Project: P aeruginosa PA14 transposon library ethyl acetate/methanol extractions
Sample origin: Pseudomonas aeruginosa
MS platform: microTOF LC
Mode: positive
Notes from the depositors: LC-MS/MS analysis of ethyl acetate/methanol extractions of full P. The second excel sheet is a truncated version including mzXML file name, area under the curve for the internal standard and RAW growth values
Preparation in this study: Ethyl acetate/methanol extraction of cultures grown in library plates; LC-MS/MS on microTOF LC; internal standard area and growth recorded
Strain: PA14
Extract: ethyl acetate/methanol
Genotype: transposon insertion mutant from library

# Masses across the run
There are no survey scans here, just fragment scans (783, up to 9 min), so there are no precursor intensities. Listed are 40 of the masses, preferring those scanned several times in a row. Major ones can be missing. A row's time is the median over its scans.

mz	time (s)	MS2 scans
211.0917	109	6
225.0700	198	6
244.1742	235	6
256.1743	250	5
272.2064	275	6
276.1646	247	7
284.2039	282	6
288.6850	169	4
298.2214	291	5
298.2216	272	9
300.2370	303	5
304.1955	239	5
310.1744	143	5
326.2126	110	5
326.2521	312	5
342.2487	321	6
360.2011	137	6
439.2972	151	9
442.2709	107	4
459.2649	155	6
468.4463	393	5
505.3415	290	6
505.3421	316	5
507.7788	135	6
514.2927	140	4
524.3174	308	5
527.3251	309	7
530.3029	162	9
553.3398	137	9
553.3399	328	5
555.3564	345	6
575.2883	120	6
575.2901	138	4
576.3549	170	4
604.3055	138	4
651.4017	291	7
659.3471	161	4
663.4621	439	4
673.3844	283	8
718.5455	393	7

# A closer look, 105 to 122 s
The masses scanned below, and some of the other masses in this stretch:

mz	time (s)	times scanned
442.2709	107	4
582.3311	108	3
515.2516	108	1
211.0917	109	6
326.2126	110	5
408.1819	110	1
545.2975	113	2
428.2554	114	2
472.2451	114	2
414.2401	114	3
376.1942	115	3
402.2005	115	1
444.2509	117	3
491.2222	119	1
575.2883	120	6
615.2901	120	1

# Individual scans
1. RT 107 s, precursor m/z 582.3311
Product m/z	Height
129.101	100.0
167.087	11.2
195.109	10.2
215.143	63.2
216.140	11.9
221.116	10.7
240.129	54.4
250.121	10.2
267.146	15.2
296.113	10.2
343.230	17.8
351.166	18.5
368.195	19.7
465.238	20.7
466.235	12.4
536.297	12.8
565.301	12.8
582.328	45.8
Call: Ion C26H44N7O8+, likely [M+H]+ of C26H43N7O8; structure open. Class: Polypeptides. This scan alone may not settle the call.
Ranked candidates for C26H43N7O8 [M+H]+:
  CC(C)C(NC(=O)C1CCCN1C(=O)C(CCCCN)NC(=O)C(CCC(N)=O)NC(=O)C1CCC(=O)N1)C(=O)O (in silico) 0.15
  not listed 0.85
Fragment ions:
  129.101: C6H13N2O+
  195.109: C5H15N4O4+
  215.143: C15H19O+
  216.140: C14H18NO+
  240.129: C6H18N5O5+
  368.195: C16H26N5O5+
  465.238: C22H33N4O7+
  466.235: C21H32N5O7+
  565.301: C26H41N6O8+
  582.328: C26H44N7O8+ precursor

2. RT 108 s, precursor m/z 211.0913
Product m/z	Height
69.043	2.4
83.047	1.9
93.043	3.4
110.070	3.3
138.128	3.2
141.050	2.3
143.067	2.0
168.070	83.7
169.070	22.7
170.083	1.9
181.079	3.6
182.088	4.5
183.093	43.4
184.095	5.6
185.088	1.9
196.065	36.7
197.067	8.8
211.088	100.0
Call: Ion formula probably C10H15N2OS+. Another ion of the same compound would help confirm this.
Fragment ions:
  181.079: C9H13N2S+
  211.088: C10H15N2OS+ precursor

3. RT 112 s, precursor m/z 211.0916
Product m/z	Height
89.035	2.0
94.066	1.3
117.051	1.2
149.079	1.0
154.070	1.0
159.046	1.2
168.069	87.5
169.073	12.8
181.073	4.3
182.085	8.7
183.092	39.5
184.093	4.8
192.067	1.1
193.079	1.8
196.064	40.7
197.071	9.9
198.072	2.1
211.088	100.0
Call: Ion formula probably C10H15N2OS+. Another ion of the same compound would help confirm this.

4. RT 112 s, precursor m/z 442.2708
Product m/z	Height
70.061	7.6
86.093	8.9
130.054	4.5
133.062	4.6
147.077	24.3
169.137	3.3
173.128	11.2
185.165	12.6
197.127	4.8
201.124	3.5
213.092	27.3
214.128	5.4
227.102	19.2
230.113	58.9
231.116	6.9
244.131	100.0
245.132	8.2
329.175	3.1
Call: Ion C20H36N5O6+, likely [M+H]+ of C20H35N5O6; structure open.
Ranked candidates for C20H35N5O6 [M+H]+:
  CCC(C)C(N)C(=O)NC(C(=O)N1CCCC1C(=O)NC(CC(N)=O)C(=O)O)C(C)C (in silico) 0.06
  CC(C)CC(N)C(=O)NC(C(=O)N1CCCC1C(=O)NC(CC(N)=O)C(=O)O)C(C)C (in silico) 0.04
  not listed 0.90
Fragment ions:
  133.062: C4H9N2O3+
  147.077: C5H11N2O3+
  173.128: C8H17N2O2+
  185.165: C10H21N2O+
  213.092: C14H13O2+
  214.128: C8H16N5O2+
  227.102: C10H15N2O4+
  230.113: C9H16N3O4+
  244.131: C10H18N3O4+

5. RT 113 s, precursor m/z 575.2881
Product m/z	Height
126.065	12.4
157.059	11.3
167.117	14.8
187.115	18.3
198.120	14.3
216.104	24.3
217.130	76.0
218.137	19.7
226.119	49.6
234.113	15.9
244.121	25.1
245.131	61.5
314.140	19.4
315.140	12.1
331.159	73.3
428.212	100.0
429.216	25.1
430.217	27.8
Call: Tentatively NC(=O)CCC(NC(=O)C1CCCN1C(=O)C1CCCN1C(=O)C(N)Cc1ccccc1)C(=O)NC(CO)C(=O)O or a related isomer (C27H38N6O8, [M+H]+). Class: Polypeptides. This scan alone may not settle the call.
Fragment ions:
  126.065: C5H8N3O+
  167.117: C9H15N2O+
  217.130: C8H17N4O3+
  226.119: C10H16N3O3+
  234.113: C13H16NO3+
  244.121: C12H14N5O+

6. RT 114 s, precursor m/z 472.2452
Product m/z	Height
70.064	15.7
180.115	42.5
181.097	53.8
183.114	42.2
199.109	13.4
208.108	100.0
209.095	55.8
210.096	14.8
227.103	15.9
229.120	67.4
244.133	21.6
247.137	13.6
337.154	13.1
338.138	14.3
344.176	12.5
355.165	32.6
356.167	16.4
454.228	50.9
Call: Ion C20H34N5O8+, likely [M+H]+ of C20H33N5O8; structure open. This scan alone may not settle the call.
Fragment ions:
  70.064: C4H8N+
  181.097: C9H13N2O2+
  183.114: C9H15N2O2+
  208.108: C10H14N3O2+
  227.103: C10H15N2O4+
  244.133: C15H18NO2+
  344.176: C10H26N5O8+
  454.228: C20H32N5O7+

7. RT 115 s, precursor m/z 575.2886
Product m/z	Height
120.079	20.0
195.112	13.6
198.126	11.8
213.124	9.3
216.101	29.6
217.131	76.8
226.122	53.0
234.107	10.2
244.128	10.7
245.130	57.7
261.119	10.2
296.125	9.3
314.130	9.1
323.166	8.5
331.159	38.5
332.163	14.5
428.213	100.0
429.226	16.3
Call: Tentatively NC(=O)CCC(NC(=O)C1CCCN1C(=O)C1CCCN1C(=O)C(N)Cc1ccccc1)C(=O)NC(CO)C(=O)O or a related isomer (C27H38N6O8, [M+H]+). Class: Polypeptides. This scan alone may not settle the call.
Fragment ions:
  120.079: C8H10N+
  195.112: C10H15N2O2+
  198.126: C14H16N+
  213.124: C10H17N2O3+
  216.101: C13H14NO2+
  226.122: C15H16NO+
  234.107: C8H16N3O5+
  244.128: C10H18N3O4+
  261.119: C9H17N4O5+

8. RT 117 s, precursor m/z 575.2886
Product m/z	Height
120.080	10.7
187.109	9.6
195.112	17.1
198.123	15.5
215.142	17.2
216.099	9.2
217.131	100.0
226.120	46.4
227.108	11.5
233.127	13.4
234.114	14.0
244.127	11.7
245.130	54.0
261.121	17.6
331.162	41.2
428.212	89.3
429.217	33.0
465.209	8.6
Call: Tentatively NC(=O)CCC(NC(=O)C1CCCN1C(=O)C1CCCN1C(=O)C(N)Cc1ccccc1)C(=O)NC(CO)C(=O)O or a related isomer (C27H38N6O8, [M+H]+). Class: Polypeptides. This scan alone may not settle the call.
Fragment ions:
  120.080: C8H10N+
  187.109: C8H15N2O3+
  195.112: C10H15N2O2+
  198.123: C9H16N3O2+
  217.131: C8H17N4O3+
  234.114: C13H16NO3+

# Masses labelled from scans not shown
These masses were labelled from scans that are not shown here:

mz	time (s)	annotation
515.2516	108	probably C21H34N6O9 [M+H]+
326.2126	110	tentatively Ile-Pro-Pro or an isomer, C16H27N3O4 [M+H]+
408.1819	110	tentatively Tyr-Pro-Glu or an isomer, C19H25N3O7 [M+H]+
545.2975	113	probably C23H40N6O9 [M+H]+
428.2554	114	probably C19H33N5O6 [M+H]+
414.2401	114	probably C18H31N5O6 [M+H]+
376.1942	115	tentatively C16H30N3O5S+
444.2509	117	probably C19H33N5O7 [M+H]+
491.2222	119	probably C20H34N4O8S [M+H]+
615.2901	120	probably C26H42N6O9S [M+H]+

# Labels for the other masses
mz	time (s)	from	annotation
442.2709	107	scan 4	probably C20H35N5O6 [M+H]+
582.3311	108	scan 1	probably C26H43N7O8 [M+H]+
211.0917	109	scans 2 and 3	tentatively C10H15N2OS+
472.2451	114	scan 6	probably C20H33N5O8 [M+H]+
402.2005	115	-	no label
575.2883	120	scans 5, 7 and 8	tentatively NC(=O)CCC(NC(=O)C1CCCN1C(=O)C1CCCN1C(=O)C(N)Cc1ccccc1)C(=O)NC(CO)C(=O)O or an isomer, C27H38N6O8 [M+H]+